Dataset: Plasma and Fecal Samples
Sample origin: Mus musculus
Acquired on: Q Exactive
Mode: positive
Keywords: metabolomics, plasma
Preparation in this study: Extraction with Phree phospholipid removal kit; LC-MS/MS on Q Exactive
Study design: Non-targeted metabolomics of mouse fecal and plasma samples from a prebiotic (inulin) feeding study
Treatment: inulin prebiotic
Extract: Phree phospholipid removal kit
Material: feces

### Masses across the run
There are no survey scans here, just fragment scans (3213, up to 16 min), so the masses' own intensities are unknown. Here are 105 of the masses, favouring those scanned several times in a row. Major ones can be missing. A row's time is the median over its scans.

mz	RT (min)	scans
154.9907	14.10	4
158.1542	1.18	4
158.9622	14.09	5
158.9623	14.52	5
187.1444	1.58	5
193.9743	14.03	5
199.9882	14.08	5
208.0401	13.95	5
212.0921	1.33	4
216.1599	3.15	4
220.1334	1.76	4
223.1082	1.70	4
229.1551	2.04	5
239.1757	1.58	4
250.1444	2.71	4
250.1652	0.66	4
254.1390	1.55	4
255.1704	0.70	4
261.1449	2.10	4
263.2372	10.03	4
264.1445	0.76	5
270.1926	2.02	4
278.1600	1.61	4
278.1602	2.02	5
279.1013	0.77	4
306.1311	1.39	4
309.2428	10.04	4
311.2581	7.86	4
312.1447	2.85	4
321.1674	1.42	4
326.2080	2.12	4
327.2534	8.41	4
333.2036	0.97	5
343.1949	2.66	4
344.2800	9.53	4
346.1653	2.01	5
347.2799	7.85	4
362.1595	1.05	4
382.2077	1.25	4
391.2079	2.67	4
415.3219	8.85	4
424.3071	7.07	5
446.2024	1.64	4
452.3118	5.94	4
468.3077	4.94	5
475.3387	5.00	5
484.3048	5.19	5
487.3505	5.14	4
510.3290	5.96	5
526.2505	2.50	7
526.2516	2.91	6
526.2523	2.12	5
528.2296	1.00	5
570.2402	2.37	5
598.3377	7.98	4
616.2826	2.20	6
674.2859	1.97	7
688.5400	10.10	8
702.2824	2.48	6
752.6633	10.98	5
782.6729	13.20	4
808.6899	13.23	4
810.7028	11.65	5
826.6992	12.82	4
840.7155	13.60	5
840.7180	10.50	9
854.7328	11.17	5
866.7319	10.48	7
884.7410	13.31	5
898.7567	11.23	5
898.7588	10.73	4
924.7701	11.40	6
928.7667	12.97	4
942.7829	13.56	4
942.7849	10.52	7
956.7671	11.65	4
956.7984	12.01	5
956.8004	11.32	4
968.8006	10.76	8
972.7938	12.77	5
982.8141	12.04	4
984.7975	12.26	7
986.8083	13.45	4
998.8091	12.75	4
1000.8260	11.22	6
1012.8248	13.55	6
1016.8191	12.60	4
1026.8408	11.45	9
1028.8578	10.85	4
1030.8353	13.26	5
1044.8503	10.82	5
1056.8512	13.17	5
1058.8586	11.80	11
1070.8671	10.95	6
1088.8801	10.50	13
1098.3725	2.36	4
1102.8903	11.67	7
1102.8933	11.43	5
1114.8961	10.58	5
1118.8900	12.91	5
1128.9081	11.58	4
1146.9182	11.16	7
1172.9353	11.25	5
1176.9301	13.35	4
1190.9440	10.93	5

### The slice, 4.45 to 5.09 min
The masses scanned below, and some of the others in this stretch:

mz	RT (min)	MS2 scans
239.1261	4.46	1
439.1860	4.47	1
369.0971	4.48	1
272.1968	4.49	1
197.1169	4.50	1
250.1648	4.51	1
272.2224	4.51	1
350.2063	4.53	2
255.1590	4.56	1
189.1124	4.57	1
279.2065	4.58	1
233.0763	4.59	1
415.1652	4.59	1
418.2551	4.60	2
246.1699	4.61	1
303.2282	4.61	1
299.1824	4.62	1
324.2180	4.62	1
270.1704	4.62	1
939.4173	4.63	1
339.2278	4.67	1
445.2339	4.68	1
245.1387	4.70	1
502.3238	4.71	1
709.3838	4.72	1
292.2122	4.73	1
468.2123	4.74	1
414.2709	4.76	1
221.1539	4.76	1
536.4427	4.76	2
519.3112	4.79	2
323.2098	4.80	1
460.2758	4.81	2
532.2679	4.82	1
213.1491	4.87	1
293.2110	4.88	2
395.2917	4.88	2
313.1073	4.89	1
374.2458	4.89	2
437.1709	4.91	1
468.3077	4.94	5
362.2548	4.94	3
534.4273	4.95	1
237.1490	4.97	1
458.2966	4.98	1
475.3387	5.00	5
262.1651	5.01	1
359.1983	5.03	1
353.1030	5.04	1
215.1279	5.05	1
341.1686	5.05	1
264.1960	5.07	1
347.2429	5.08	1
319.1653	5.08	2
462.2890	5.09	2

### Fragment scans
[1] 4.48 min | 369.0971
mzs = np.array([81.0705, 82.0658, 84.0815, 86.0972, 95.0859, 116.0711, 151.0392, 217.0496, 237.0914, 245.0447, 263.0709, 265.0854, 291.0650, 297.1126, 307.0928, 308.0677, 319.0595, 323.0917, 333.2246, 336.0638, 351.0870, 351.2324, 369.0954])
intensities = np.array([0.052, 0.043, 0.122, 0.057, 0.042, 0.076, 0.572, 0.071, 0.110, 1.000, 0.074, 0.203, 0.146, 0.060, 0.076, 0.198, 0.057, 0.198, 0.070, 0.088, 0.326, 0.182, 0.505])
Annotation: Mass differences fit H2O to 351.0870, CH2O2 to 323.0917. By mass alone: 116.0711 C5H10NO2+, 86.0972 C5H12N+, 84.0815 C5H10N+, 81.0705 C6H9+. Candidate ion formulas, none certain: C12H21N2O9S+ 0.12.

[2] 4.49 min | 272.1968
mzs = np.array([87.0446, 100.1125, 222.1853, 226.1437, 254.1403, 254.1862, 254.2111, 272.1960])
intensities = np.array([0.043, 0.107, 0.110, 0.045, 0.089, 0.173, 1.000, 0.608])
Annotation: Ion formula probably C13H26N3O3+. This spectrum alone may not be enough to confirm it.

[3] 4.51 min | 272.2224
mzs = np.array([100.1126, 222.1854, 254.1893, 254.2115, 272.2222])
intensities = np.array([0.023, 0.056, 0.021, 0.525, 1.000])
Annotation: Tentatively COC(=O)CCCCCCCC1CCC(O)C(C)N1 (C15H29NO3, [M+H]+). (p = 0.52).
Assigned peaks: 272.2222 precursor; 254.2115 C15H28NO2+; 222.1854 C14H24NO+; 100.1126 C6H14N+
Candidates for C15H29NO3 [M+H]+, with the chance of each: 52% COC(=O)CCCCCCCC1CCC(O)C(C)N1; 48% something else

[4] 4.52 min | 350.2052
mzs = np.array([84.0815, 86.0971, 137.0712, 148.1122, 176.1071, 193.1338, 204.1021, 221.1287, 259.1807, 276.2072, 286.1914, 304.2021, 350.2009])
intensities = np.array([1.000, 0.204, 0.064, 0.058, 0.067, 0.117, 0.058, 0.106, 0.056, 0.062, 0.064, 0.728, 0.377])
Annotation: Ion formula probably C18H28N3O4+. (p = 0.77).
Assigned peaks: 304.2021 C17H26N3O2+; 286.1914 C17H24N3O+; 276.2072 C16H26N3O+; 259.1807 C16H23N2O+; 221.1287 C12H17N2O2+; 204.1021 C12H14NO2+; 193.1338 C11H17N2O+; 176.1071 C11H14NO+; 148.1122 C10H14N+; 137.0712 C7H9N2O+; 86.0971 C5H12N+; 84.0815 C5H10N+

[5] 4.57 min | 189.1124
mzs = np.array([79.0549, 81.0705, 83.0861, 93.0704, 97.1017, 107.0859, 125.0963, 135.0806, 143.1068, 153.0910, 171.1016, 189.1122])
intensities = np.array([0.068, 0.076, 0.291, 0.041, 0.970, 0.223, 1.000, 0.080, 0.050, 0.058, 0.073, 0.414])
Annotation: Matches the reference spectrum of Azelaic acid. Formula C9H16O4, ion [M+H]+, structure O=C(O)CCCCCCCC(=O)O. Regioisomers cannot be ruled out by MS2.
Assigned peaks: 189.1122 precursor; 171.1016 C9H15O3+; 153.0910 C9H13O2+; 143.1068 C8H15O2+; 135.0806 C9H11O+; 125.0963 C8H13O+; 107.0859 C8H11+; 97.1017 C7H13+; 93.0704 C7H9+; 83.0861 C6H11+; 81.0705 C6H9+; 79.0549 C6H7+

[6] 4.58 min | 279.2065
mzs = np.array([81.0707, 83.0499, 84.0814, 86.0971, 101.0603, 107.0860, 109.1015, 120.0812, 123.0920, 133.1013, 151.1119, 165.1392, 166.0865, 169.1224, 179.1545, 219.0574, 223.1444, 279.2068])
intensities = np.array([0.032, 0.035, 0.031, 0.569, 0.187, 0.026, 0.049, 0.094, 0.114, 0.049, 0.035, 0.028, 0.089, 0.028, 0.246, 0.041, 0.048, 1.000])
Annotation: Ion formula probably C16H27N2O2+. A better scan would help confirm this. (p = 0.77).
Assigned peaks: 279.2068 precursor; 223.1444 C12H19N2O2+; 179.1545 C11H19N2+; 169.1224 C10H17O2+; 166.0865 C9H12NO2+; 165.1392 C10H17N2+; 151.1119 C10H15O+; 133.1013 C10H13+; 123.0920 C7H11N2+; 120.0812 C8H10N+; 109.1015 C8H13+; 107.0860 C8H11+; 101.0603 C5H9O2+; 86.0971 C5H12N+; 84.0814 C5H10N+; 83.0499 C5H7O+; 81.0707 C6H9+

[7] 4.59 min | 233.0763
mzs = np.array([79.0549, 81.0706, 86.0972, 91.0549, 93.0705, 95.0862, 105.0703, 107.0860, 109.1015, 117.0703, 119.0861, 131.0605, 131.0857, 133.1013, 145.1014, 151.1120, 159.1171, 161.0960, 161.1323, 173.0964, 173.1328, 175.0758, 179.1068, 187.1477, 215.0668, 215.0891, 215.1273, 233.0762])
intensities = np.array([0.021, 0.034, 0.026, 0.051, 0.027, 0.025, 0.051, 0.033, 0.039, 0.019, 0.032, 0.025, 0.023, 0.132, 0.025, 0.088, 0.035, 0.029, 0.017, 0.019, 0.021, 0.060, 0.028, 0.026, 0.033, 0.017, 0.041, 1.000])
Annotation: Elutes with scan 5, and the two masses fit one molecule, C9H16O4, as [M+H]+ there and [M+2Na-H]+ here. From this scan alone: Mass differences fit H2O to 215.0668. By mass alone: 145.1014 C11H13+, 133.1013 C10H13+, 131.0857 C10H11+, 131.0605 C8H7N2+, 119.0861 C9H11+, 117.0703 C9H9+, 107.0860 C8H11+, 105.0703 C8H9+, 93.0705 C7H9+, 91.0549 C7H7+, 81.0706 C6H9+, 79.0549 C6H7+.

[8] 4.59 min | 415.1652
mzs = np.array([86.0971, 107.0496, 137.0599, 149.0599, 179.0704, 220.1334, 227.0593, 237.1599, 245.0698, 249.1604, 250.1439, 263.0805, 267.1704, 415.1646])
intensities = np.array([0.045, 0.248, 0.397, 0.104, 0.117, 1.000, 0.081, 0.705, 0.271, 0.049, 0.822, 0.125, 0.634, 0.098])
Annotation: By mass alone: 107.0496 C7H7O+. Candidate ion formulas, none certain: C17H27N4O6S+ 0.15.

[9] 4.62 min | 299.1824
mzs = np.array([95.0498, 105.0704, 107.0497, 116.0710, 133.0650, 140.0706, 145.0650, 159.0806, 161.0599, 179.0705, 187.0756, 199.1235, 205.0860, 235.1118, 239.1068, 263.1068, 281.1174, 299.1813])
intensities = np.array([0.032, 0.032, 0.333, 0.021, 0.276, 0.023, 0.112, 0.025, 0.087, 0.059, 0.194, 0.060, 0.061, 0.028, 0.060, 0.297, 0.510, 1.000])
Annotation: By mass alone: 105.0704 C8H9+, 95.0498 C6H7O+.

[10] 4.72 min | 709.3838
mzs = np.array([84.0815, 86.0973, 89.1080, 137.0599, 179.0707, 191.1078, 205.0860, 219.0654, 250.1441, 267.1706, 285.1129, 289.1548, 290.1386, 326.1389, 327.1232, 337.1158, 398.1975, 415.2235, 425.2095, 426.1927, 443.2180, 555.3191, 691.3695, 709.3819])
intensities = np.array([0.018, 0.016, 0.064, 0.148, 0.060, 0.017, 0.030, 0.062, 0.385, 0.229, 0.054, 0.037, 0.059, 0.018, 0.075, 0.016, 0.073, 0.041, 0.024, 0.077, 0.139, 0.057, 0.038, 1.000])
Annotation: By mass alone: 89.1080 C4H13N2+. Candidate ion formulas, none certain: C36H58N2O10P+ 0.16.

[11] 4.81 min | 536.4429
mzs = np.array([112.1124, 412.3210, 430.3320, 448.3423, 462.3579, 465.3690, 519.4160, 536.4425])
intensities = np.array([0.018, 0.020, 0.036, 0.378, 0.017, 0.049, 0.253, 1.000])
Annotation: Composition C31H58N3O4+; not identified further. (p = 1.00). Class: Steroids and steroid derivatives.
Assigned peaks: 536.4425 precursor; 519.4160 C31H55N2O4+; 465.3690 C27H49N2O4+; 462.3579 C28H48NO4+; 448.3423 C27H46NO4+; 112.1124 C7H14N+

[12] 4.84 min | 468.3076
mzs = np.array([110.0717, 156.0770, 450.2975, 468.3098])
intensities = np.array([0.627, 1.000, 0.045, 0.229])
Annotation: C24H42N3O6+; most likely C24H41N3O6 as [M+H]+. No structure assigned. (p = 0.97). Class: Carboxylic acids and derivatives.
Assigned peaks: 468.3098 precursor; 450.2975 C24H40N3O5+; 156.0770 C6H10N3O2+; 110.0717 C5H8N3+

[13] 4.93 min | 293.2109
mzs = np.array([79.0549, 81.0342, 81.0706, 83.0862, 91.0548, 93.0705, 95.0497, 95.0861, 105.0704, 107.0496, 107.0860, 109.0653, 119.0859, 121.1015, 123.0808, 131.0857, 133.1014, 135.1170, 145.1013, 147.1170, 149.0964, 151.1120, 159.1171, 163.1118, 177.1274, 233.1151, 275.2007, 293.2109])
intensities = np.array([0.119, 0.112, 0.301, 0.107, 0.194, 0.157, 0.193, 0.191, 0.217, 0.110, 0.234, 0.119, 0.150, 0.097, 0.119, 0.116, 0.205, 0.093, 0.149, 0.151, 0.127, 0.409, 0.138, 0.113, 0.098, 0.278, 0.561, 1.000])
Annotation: Composition C18H29O3+; not identified further. (p = 0.99).
Assigned peaks: 293.2109 precursor; 275.2007 C18H27O2+; 177.1274 C12H17O+; 163.1118 C11H15O+; 159.1171 C12H15+; 151.1120 C10H15O+; 149.0964 C10H13O+; 147.1170 C11H15+; 145.1013 C11H13+; 135.1170 C10H15+; 133.1014 C10H13+; 131.0857 C10H11+; 123.0808 C8H11O+; 121.1015 C9H13+; 119.0859 C9H11+; 109.0653 C7H9O+; 107.0860 C8H11+; 107.0496 C7H7O+; 105.0704 C8H9+; 95.0861 C7H11+; 95.0497 C6H7O+; 93.0705 C7H9+; 91.0548 C7H7+; 83.0862 C6H11+; 81.0706 C6H9+; 81.0342 C5H5O+; 79.0549 C6H7+

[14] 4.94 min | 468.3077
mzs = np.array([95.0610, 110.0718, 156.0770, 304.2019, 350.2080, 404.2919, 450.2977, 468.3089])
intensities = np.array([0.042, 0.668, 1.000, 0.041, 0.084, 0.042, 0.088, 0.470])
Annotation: C24H42N3O6+; most likely C24H41N3O6 as [M+H]+. No structure assigned. (p = 0.95).
Assigned peaks: 468.3089 precursor; 450.2977 C24H40N3O5+; 404.2919 C23H38N3O3+; 350.2080 C18H28N3O4+; 304.2019 C17H26N3O2+; 156.0770 C6H10N3O2+; 110.0718 C5H8N3+; 95.0610 C5H7N2+

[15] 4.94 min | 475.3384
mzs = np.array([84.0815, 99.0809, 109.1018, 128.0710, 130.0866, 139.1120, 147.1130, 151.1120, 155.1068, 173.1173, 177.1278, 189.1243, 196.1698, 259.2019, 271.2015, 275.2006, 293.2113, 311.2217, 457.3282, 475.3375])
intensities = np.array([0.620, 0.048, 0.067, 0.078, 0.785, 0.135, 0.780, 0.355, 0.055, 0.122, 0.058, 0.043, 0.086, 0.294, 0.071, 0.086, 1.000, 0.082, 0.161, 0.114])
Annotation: Ion formula probably C24H47N2O7+. (p = 0.59).
Assigned peaks: 475.3375 precursor; 457.3282 C24H45N2O6+; 311.2217 C18H31O4+; 271.2015 C14H27N2O3+; 259.2019 C13H27N2O3+; 196.1698 C12H22NO+; 189.1243 C8H17N2O3+; 177.1278 C12H17O+; 173.1173 C9H17O3+; 155.1068 C9H15O2+; 151.1120 C10H15O+; 147.1130 C6H15N2O2+; 139.1120 C9H15O+; 130.0866 C6H12NO2+; 128.0710 C6H10NO2+; 109.1018 C8H13+; 99.0809 C6H11O+; 84.0815 C5H10N+

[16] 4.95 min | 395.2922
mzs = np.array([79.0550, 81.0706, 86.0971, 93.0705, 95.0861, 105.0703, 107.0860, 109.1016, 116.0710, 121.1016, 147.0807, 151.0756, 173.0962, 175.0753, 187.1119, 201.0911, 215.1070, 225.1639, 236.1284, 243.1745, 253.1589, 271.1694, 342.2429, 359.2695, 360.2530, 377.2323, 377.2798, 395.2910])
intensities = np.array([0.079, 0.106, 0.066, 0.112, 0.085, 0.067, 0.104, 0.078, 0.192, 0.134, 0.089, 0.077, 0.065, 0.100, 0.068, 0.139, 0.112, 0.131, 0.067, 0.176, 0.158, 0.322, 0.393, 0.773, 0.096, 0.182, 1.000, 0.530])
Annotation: C22H39N2O4+; most likely C22H38N2O4 as [M+H]+. No structure assigned. (p = 0.91).
Assigned peaks: 395.2910 precursor; 377.2798 C22H37N2O3+; 360.2530 C22H34NO3+; 359.2695 C22H35N2O2+; 342.2429 C22H32NO2+; 236.1284 C13H18NO3+; 215.1070 C14H15O2+; 201.0911 C13H13O2+; 187.1119 C13H15O+; 175.0753 C11H11O2+; 173.0962 C12H13O+; 151.0756 C9H11O2+; 147.0807 C10H11O+; 121.1016 C9H13+; 116.0710 C5H10NO2+; 109.1016 C8H13+; 107.0860 C8H11+; 105.0703 C8H9+; 95.0861 C7H11+; 93.0705 C7H9+; 86.0971 C5H12N+; 81.0706 C6H9+; 79.0550 C6H7+

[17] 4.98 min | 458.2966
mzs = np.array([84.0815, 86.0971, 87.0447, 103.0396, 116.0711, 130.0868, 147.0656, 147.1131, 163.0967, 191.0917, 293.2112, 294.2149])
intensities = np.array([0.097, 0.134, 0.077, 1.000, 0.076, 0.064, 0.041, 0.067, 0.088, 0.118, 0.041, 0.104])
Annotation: Ion formula probably C20H44NO10+. This ion alone may not settle the call. (p = 0.71).
Assigned peaks: 293.2112 C18H29O3+; 191.0917 C8H15O5+; 163.0967 C7H15O4+; 147.0656 C6H11O4+; 103.0396 C4H7O3+; 87.0447 C4H7O2+

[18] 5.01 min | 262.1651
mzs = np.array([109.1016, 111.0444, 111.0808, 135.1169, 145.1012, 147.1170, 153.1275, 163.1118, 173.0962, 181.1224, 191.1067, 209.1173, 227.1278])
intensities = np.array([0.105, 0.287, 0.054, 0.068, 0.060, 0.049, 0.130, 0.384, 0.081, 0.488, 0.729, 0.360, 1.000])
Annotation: C12H24NO5+; most likely C12H20O5 as [M+NH4]+. No structure assigned. (p = 0.99).
Assigned peaks: 227.1278 C12H19O4+; 209.1173 C12H17O3+; 191.1067 C12H15O2+; 181.1224 C11H17O2+; 173.0962 C12H13O+; 163.1118 C11H15O+; 153.1275 C10H17O+; 147.1170 C11H15+; 145.1012 C11H13+; 135.1169 C10H15+; 111.0808 C7H11O+; 111.0444 C6H7O2+; 109.1016 C8H13+

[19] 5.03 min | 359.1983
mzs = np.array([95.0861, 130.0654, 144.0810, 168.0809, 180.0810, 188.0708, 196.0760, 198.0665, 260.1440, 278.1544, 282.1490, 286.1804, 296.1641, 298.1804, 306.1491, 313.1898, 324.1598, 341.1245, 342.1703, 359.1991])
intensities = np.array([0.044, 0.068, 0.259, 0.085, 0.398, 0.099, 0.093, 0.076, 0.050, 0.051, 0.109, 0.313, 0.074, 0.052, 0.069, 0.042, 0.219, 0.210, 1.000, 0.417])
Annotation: C20H27N2O4+; most likely C20H26N2O4 as [M+H]+. No structure assigned. (p = 0.85).
Assigned peaks: 359.1991 precursor; 342.1703 C20H24NO4+; 324.1598 C20H22NO3+; 306.1491 C20H20NO2+; 298.1804 C19H24NO2+; 296.1641 C19H22NO2+; 286.1804 C18H24NO2+; 282.1490 C18H20NO2+; 278.1544 C19H20NO+; 260.1440 C19H18N+; 196.0760 C13H10NO+; 188.0708 C11H10NO2+; 180.0810 C13H10N+; 168.0809 C12H10N+; 144.0810 C10H10N+; 130.0654 C9H8N+; 95.0861 C7H11+
Candidates for C20H26N2O4 [M+H]+, with the chance of each: 17% O=C(O)CCCCCCCC1NC(C(=O)O)Cc2c1[nH]c1ccccc21 (in silico); 83% something else

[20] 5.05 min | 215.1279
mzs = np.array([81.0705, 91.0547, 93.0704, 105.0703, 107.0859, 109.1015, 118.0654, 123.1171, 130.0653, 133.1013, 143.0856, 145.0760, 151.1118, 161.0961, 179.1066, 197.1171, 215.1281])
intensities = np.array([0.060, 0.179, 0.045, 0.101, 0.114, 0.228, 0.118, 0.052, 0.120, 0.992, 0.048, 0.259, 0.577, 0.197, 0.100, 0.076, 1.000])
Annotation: Tentatively the lipid FA 11:2;O2 (C11H18O4, [M+H]+). (p = 0.60).
Assigned peaks: 215.1281 precursor; 197.1171 C11H17O3+; 179.1066 C11H15O2+; 161.0961 C11H13O+; 151.1118 C10H15O+; 143.0856 C11H11+; 133.1013 C10H13+; 123.1171 C9H15+; 109.1015 C8H13+; 107.0859 C8H11+; 105.0703 C8H9+; 93.0704 C7H9+; 91.0547 C7H7+; 81.0705 C6H9+

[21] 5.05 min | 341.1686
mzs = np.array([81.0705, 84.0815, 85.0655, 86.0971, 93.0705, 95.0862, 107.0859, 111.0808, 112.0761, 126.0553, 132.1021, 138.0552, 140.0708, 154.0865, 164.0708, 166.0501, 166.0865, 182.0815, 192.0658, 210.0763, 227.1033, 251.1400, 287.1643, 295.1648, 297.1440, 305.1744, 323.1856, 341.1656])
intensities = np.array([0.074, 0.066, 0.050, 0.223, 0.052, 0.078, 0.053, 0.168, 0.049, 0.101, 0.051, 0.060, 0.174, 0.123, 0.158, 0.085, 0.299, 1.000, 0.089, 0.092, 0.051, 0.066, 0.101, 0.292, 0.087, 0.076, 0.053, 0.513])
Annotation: By mass alone: 126.0553 C6H8NO2+, 111.0808 C7H11O+, 107.0859 C8H11+, 95.0862 C7H11+, 93.0705 C7H9+, 86.0971 C5H12N+, 84.0815 C5H10N+, 81.0705 C6H9+.

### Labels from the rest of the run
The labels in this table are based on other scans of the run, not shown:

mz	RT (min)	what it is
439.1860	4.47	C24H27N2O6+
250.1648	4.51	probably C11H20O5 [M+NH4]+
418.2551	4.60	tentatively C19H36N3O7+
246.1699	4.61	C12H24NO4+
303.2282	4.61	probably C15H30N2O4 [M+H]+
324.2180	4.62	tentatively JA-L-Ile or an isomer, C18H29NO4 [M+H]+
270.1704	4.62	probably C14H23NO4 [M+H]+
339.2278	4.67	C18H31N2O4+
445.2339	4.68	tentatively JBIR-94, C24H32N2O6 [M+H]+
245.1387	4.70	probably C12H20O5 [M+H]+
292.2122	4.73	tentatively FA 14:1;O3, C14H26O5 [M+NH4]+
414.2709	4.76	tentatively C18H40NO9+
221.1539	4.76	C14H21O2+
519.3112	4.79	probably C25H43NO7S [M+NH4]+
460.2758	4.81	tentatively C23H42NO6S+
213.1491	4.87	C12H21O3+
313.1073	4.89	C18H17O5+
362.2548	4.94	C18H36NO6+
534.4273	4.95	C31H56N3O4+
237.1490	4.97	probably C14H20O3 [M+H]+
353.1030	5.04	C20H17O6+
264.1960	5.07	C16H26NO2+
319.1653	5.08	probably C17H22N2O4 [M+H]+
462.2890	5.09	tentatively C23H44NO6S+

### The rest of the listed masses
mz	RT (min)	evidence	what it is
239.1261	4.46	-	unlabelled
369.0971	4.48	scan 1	unlabelled
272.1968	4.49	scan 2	tentatively C13H26N3O3+
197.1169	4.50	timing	probably [M+H-2H2O]+ of the molecule that gives 250.1648 (C11H20O5)
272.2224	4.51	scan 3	tentatively COC(=O)CCCCCCCC1CCC(O)C(C)N1, C15H29NO3 [M+H]+
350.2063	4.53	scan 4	tentatively C18H28N3O4+
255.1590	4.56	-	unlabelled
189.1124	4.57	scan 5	putatively Azelaic acid, C9H16O4 [M+H]+
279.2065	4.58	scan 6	tentatively C16H27N2O2+
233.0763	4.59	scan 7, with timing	probably [M+2Na-H]+ of the molecule that gives 189.1124 (putatively Azelaic acid)
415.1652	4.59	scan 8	unlabelled
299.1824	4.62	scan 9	unlabelled
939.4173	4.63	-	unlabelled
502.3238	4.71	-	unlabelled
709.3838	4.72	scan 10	unlabelled
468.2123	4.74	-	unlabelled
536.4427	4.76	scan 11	C31H58N3O4+
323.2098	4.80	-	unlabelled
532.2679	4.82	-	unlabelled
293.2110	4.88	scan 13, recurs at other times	C18H29O3+ (perhaps background, or a peak's tail)
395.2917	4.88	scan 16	probably C22H38N2O4 [M+H]+
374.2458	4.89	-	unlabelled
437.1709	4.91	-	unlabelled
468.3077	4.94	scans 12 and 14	probably C24H41N3O6 [M+H]+
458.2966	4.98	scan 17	tentatively C20H44NO10+
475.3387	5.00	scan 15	tentatively C24H47N2O7+
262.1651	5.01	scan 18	probably C12H20O5 [M+NH4]+
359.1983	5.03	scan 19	probably C20H26N2O4 [M+H]+
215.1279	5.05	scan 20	tentatively FA 11:2;O2, C11H18O4 [M+H]+
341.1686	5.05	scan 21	unlabelled
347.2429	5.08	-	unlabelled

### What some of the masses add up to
- At 4.51 min, 2 masses probably come from one molecule, C11H20O5: 250.1648 [M+NH4]+ and 197.1169 [M+H-2H2O]+.
- At 4.57 min, 2 masses probably come from one molecule, putatively Azelaic acid (C9H16O4): 189.1124 [M+H]+ and 233.0763 [M+2Na-H]+.